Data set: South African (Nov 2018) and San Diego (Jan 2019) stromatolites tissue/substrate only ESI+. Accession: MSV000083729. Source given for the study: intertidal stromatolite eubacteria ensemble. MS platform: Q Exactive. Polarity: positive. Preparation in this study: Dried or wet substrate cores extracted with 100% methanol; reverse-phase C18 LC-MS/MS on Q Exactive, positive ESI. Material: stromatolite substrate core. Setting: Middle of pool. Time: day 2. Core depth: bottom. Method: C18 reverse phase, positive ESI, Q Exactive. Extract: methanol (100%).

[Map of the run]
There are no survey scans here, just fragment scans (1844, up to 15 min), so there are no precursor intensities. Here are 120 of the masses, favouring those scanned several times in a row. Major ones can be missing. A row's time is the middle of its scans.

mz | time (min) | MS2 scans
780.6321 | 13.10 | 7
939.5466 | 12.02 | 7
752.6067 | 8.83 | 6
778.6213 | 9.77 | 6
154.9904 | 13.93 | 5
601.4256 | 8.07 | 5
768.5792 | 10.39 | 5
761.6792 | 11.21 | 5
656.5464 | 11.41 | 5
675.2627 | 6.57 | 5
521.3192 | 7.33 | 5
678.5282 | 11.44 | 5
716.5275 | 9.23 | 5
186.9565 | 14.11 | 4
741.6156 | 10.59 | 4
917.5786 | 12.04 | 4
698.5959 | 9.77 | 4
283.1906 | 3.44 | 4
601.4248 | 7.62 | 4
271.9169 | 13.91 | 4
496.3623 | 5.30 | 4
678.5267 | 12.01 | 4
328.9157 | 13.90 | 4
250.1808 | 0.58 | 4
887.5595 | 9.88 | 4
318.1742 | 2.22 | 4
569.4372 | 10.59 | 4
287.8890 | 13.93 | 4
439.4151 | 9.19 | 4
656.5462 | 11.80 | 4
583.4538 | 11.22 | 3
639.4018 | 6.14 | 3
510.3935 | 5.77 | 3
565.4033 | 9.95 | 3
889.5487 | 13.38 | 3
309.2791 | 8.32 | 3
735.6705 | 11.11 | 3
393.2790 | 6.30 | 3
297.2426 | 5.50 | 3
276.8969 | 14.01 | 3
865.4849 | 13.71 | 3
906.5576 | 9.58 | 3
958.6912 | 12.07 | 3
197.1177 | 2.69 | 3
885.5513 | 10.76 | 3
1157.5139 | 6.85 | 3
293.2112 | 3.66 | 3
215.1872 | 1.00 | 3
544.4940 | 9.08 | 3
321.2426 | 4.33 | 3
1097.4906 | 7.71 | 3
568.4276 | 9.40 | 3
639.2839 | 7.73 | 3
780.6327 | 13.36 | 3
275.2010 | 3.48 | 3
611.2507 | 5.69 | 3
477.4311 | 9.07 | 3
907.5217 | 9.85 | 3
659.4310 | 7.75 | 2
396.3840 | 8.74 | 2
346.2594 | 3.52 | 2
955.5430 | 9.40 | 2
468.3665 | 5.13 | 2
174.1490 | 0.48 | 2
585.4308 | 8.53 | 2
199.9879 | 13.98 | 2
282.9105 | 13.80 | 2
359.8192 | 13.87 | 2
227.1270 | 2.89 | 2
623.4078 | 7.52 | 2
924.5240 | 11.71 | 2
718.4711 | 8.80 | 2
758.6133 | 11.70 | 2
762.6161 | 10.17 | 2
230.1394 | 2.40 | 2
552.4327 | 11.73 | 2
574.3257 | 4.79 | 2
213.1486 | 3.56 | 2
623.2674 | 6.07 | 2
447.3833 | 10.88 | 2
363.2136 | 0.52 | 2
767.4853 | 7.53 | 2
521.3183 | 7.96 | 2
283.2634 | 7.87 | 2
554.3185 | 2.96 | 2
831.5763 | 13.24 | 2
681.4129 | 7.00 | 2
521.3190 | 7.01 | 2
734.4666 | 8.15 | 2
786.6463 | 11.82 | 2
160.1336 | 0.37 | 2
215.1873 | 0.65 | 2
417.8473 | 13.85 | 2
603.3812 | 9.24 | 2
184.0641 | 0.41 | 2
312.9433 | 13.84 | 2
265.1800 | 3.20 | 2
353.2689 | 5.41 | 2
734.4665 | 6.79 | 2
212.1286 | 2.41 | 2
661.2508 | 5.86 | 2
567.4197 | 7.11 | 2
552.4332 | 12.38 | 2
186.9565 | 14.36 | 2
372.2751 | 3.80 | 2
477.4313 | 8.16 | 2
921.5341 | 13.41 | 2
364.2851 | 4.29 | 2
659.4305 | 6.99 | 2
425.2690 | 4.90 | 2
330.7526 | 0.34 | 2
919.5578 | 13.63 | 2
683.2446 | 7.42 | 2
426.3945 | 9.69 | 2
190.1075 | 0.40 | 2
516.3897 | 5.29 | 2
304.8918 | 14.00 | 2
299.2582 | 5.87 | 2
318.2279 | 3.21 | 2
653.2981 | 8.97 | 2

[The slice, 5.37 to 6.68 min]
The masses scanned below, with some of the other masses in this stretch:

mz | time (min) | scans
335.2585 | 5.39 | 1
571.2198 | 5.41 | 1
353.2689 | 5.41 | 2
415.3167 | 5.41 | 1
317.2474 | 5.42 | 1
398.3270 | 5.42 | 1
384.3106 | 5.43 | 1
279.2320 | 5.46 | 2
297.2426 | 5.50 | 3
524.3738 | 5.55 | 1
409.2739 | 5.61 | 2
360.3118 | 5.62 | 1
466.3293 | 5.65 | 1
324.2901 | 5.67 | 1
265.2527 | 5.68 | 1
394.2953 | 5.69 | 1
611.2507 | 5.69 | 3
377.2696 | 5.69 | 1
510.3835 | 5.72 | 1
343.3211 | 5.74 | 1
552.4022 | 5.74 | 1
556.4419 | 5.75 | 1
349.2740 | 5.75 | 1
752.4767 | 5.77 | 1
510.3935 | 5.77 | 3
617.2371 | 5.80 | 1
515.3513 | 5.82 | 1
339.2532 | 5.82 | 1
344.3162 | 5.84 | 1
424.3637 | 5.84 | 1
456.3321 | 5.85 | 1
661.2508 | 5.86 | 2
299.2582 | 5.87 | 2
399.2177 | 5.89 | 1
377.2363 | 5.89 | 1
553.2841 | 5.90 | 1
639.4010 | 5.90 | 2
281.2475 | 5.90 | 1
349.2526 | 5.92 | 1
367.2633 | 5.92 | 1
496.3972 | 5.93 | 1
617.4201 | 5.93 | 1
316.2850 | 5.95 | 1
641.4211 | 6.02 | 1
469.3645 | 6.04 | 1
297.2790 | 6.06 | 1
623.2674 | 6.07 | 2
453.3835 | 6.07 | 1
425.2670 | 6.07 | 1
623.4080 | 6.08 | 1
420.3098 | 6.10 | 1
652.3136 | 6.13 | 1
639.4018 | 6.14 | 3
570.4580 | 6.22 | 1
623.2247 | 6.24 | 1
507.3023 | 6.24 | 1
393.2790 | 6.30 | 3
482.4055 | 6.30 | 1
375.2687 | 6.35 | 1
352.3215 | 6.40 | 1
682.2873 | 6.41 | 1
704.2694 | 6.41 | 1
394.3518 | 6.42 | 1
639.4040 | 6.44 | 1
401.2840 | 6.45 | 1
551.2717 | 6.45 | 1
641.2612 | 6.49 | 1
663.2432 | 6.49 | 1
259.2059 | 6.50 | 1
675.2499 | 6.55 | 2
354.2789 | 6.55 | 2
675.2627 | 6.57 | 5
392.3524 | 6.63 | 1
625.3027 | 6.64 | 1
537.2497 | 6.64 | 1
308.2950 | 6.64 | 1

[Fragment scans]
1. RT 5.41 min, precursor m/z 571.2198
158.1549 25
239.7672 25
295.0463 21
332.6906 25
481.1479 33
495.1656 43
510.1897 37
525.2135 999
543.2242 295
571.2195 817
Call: Neutral losses: CO to 543.2242, CH2O2 to 525.2135. Tentative formulas, best first: C30H35O11+ 0.48. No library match.

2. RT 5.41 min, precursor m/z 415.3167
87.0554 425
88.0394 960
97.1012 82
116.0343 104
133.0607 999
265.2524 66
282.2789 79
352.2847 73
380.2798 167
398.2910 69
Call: Level 3: related to the [M+H]+ ion of 3-hydroxyhexadecanoyl asparagine, CCCCCCCCCCCCCC(O)CC(=O)NC(CC(N)=O)C(=O)O, with +C2H4 (+28.0313 Da). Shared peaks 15, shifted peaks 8. That gives C22H42N2O5 ([M+H]+). Likely change: C2H4 more (chain two carbons longer, or two methyls).

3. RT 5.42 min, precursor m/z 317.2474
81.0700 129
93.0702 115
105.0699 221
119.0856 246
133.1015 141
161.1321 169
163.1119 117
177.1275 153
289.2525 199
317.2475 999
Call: The ion is C21H33O2+.

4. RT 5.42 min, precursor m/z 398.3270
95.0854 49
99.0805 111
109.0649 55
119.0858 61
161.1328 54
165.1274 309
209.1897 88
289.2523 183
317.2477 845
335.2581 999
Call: The ion is C23H44NO4+.

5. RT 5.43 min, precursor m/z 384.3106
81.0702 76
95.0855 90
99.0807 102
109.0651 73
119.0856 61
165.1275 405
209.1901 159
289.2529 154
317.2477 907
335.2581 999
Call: The ion is C22H42NO4+.

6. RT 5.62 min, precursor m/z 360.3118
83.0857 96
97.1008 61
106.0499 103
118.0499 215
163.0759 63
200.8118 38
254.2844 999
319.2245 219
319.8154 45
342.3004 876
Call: Ion C20H42NO4+, likely [M+H]+ of C20H41NO4; structure open.

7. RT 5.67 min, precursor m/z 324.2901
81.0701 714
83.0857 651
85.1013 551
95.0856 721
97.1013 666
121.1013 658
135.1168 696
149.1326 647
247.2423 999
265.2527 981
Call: The ion is C20H38NO2+.

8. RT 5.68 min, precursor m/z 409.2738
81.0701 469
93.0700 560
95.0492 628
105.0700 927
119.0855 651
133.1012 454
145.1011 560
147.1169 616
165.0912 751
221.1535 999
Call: The ion is C27H37O3+. Class: Prenol lipids.

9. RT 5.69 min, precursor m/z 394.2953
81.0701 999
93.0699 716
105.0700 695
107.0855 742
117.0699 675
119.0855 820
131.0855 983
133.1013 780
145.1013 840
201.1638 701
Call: The ion is C23H40NO4+.

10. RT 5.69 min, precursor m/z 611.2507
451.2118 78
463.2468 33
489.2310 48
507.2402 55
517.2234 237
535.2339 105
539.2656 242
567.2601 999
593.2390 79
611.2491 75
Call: Neutral losses: CO2 to 567.2601. Ion C34H35N4O7+, likely [M+H]+ of C34H34N4O7; structure open. Class: Tetrapyrroles and derivatives.

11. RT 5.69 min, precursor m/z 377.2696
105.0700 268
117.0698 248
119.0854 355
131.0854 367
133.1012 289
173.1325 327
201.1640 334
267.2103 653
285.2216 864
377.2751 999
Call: Ion C23H37O4+, likely [M+H]+ of C23H36O4; structure open.

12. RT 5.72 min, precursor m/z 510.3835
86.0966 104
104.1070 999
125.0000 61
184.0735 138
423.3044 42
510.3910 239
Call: By mass alone: 104.1070 C5H14NO+, 86.0966 C5H12N+. Possible markers: 104.1070 (choline). No formula scored well. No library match.

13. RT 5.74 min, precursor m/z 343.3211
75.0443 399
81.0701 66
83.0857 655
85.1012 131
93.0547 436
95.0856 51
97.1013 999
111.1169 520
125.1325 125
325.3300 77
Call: Lipid MG O-18:1 (C21H42O3, [M+H]+); chains and positions are not fixed.

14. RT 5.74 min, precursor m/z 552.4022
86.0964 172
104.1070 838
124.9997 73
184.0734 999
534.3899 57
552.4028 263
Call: [M+H]+ of LPC 20:0, C28H58NO7P (rule-based lipid annotation).

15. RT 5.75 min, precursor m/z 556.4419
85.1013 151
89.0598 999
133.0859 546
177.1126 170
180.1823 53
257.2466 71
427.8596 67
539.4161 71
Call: Tentatively Octaethylene glycol monododecyl ether, CCCCCCCCCCCCOCCOCCOCCOCCOCCOCCOCCOCCO or a related isomer (C28H58O9, [M+NH4]+). Class: Organooxygen compounds.

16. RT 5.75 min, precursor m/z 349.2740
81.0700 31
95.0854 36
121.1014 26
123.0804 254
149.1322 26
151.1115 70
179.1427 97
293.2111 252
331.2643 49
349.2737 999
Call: Neutral losses: H2O to 331.2643, C4H8 to 293.2111. The ion is C22H37O3+. A better scan would help confirm this.

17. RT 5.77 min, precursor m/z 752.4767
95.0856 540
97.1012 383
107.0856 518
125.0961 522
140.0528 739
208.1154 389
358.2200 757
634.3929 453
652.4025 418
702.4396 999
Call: By mass alone: 125.0961 C8H13O+, 107.0856 C8H11+, 97.1012 C7H13+, 95.0856 C7H11+. Tentative formulas, best first: C41H70NO9S+ 0.21. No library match.

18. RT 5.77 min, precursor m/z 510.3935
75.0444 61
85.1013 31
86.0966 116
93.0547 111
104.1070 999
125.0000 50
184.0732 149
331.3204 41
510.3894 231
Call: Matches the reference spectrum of LPC O-18:0: C26H56NO6P, ion [M+H]+. The spectrum gives chain length, not branching or attachment site.

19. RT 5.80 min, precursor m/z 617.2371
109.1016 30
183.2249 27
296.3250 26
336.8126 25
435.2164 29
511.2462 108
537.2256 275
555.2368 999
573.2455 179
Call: Neutral losses: CO2 to 573.2455. Tentative formulas, best first: C33H38NaO10+ 0.12. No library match.

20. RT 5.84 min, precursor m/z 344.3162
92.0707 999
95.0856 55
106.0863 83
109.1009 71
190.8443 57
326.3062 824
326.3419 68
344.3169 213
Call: Ion C20H42NO3+, likely [M+H]+ of C20H41NO3; structure open.

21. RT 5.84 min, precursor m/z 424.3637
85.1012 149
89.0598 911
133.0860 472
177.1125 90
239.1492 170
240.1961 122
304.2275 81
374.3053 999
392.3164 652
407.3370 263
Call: Neutral losses: NH3 to 407.3370. Best ion formula, uncertain: C22H50NO6+.

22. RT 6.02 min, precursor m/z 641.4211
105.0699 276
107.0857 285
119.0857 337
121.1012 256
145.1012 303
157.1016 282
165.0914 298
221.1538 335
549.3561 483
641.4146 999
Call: By mass alone: 157.1016 C12H13+, 145.1012 C11H13+, 119.0857 C9H11+, 107.0857 C8H11+, 105.0699 C8H9+. Tentative formulas, best first: C42H57O5+ 0.66. Top candidate: [M+H]+ of C42H56O5. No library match.

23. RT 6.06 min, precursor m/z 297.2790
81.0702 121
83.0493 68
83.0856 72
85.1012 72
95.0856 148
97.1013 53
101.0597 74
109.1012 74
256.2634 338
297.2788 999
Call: Ion C19H37O2+, likely [M+H]+ of C19H36O2; structure open.

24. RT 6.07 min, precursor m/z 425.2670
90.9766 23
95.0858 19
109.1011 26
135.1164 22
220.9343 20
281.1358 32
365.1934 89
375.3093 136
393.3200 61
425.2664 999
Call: The ion is C25H38NaO4+. Another ion of the same compound would help confirm this.

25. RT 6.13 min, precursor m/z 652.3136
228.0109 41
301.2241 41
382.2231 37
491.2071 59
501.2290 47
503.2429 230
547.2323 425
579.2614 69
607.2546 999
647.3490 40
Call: Neutral losses: C2H7N to 607.2546. Tentative formulas, best first: C36H46NO10+ 0.17. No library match.

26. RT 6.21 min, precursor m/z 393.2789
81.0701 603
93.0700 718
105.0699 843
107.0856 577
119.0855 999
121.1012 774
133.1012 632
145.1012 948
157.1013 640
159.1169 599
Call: Ion C27H37O2+, likely [M+H]+ of C27H36O2; structure open. Class: Prenol lipids.
Candidates for C27H36O2 [M+H]+, with the chance of each: 3-hydroxy-10'-apo-alpha-carotenal, CC(C=CC=O)=CC=CC=C(C)C=CC=C(C)C=CC1C(C)=CC(O)CC1(C)C: 0.37 | other: 0.63

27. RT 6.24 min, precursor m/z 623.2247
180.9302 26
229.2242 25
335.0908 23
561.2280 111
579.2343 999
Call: Neutral losses: CO2 to 579.2343. Tentative formulas, best first: C35H36NaO9+ 0.12. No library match.

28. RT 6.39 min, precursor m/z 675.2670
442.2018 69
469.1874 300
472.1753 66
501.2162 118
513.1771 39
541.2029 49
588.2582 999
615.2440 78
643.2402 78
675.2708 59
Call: Tentative formulas, best first: C35H39N4O10+ 0.08. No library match.

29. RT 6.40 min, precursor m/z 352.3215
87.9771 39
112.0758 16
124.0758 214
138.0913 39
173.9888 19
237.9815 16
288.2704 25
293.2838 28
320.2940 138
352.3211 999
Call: Best ion formula, uncertain: C22H42NO2+.
Candidates for C22H41NO2 [M+H]+, with the chance of each: 2-heptadec-1-enyl-4-methoxy-4-methyl-5H-1,3-oxazole, CCCCCCCCCCCCCCCC=CC1=NC(C)(OC)CO1: 0.12 | 2-heptadec-2-enyl-4-methoxy-4-methyl-5H-1,3-oxazole, CCCCCCCCCCCCCCC=CCC1=NC(C)(OC)CO1: 0.05 | other: 0.83

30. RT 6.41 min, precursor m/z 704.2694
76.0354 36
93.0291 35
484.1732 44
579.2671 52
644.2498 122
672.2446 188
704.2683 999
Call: Neutral losses: CH4O to 672.2446, C2H4O2 to 644.2498. Best ion formula, uncertain: C37H39N5NaO8+. Another ion of the same compound would help confirm this.

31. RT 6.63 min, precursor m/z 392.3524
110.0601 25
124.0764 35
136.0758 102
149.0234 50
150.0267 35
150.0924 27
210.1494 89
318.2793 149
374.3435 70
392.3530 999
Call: Best ion formula, uncertain: C25H46NO2+.

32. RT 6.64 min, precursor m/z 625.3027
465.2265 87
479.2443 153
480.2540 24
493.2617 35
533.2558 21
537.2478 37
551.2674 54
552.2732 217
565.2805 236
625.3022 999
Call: Ion C36H41N4O6+, likely [M+H]+ of C36H40N4O6; structure open.
Candidates for C36H40N4O6 [M+H]+, with the chance of each: COC(=O)CCC1=C(C)c2cc3[nH]c(cc3C)cc3[nH]c(cc4nc(cc1n2)C(CCC(=O)OC)=C4C)c(CCC(=O)OC)c3C: 0.10 | COC(=O)CCC1=C(C)c2cc3[nH]c(cc4[nH]c(cc5nc(cc1n2)C(CCC(=O)OC)=C5C)c(=C(C)O)c4C)c(=C(C)O)c3C: 0.03 | other: 0.87

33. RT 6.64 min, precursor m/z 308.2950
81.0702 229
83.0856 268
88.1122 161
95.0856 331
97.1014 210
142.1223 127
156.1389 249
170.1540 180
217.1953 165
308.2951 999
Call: Ion C20H38NO+, likely [M+H]+ of C20H37NO; structure open.

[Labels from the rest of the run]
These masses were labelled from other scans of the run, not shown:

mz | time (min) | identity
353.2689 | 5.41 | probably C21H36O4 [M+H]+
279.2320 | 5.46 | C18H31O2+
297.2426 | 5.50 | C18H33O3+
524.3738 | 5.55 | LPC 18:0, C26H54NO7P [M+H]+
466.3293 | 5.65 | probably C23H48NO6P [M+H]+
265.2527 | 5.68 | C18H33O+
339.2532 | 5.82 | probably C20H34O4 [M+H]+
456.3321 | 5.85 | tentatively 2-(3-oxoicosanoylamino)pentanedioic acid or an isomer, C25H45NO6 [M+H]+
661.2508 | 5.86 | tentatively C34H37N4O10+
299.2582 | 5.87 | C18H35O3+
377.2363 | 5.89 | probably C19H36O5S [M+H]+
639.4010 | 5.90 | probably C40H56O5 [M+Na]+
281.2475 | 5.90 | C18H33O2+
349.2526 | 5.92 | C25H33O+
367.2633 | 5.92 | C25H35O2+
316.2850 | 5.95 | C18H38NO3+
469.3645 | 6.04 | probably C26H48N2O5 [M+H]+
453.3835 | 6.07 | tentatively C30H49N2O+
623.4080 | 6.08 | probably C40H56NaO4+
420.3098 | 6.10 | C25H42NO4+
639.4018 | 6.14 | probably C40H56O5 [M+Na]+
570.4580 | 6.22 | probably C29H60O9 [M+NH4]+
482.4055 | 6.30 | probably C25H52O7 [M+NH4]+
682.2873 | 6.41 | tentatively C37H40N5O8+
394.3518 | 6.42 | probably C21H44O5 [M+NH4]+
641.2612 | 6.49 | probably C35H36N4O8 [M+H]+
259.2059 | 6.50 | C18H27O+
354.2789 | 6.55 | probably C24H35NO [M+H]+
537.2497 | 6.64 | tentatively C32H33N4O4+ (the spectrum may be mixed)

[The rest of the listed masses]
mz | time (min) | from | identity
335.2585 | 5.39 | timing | probably [M+H-H2O]+ of the molecule that gives 353.2689 (C21H36O4)
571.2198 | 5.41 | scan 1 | unassigned
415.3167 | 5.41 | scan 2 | probably C22H42N2O5 [M+H]+
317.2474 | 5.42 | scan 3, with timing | probably [M+H-2H2O]+ of the molecule that gives 353.2689 (C21H36O4)
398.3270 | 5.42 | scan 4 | C23H44NO4+
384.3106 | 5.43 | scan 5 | C22H42NO4+
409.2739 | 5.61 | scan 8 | C27H37O3+
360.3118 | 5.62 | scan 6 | probably C20H41NO4 [M+H]+
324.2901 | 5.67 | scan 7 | C20H38NO2+
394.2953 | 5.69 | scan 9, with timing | probably [M+NH4]+ of the molecule that gives 377.2696 (C23H36O4)
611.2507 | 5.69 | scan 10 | probably C34H34N4O7 [M+H]+
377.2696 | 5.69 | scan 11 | probably C23H36O4 [M+H]+
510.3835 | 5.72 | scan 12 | unassigned
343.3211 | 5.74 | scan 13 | MG O-18:1, C21H42O3 [M+H]+
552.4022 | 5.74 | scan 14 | LPC 20:0, C28H58NO7P [M+H]+
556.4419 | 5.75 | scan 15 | tentatively Octaethylene glycol monododecyl ether or an isomer, C28H58O9 [M+NH4]+, usually a lab contaminant
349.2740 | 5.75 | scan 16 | probably C22H37O3+
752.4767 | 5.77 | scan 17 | unassigned
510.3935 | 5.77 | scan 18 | putatively LPC O-18:0, C26H56NO6P [M+H]+
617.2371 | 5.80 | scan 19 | unassigned
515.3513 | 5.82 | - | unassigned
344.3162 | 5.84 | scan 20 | probably C20H41NO3 [M+H]+
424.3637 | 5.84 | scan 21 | tentatively C22H50NO6+
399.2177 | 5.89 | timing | probably [M+Na]+ of the molecule that gives 377.2363 (C19H36O5S)
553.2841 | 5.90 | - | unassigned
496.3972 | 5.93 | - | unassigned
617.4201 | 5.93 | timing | probably [M+H]+ of the molecule that gives 639.4010 (C40H56O5)
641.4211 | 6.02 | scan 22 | unassigned
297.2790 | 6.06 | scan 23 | probably C19H36O2 [M+H]+
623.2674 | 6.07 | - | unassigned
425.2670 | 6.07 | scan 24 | probably C25H38NaO4+
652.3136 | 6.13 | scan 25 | unassigned
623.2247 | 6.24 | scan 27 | unassigned
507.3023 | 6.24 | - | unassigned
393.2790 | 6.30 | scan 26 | probably C27H36O2 [M+H]+
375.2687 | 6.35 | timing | probably [M+H-H2O]+ of the molecule that gives 393.2790 (C27H36O2)
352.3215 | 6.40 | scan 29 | tentatively C22H42NO2+
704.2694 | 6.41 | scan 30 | tentatively C37H39N5NaO8+
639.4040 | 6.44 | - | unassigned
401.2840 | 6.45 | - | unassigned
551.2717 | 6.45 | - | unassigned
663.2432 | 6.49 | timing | probably [M+Na]+ of the molecule that gives 641.2612 (C35H36N4O8)
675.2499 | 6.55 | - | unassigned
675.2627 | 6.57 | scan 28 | unassigned
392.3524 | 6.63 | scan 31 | tentatively C25H46NO2+
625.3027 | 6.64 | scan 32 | probably C36H40N4O6 [M+H]+
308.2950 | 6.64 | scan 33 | probably C20H37NO [M+H]+

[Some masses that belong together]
- At 5.41 min, 3 masses probably come from one molecule, C21H36O4: 353.2689 [M+H]+, 335.2585 [M+H-H2O]+ and 317.2474 [M+H-2H2O]+.
- At 5.69 min, 2 masses probably come from one molecule, C23H36O4: 377.2696 [M+H]+ and 394.2953 [M+NH4]+.
- At 5.89 min, 2 masses probably come from one molecule, C19H36O5S: 377.2363 [M+H]+ and 399.2177 [M+Na]+.
- At 5.90 min, 2 masses probably come from one molecule, C40H56O5: 639.4010 [M+Na]+ and 617.4201 [M+H]+.
- At 6.30 min, 2 masses probably come from one molecule, C27H36O2: 393.2790 [M+H]+ and 375.2687 [M+H-H2O]+.
- At 6.49 min, 2 masses probably come from one molecule, C35H36N4O8: 641.2612 [M+H]+ and 663.2432 [M+Na]+.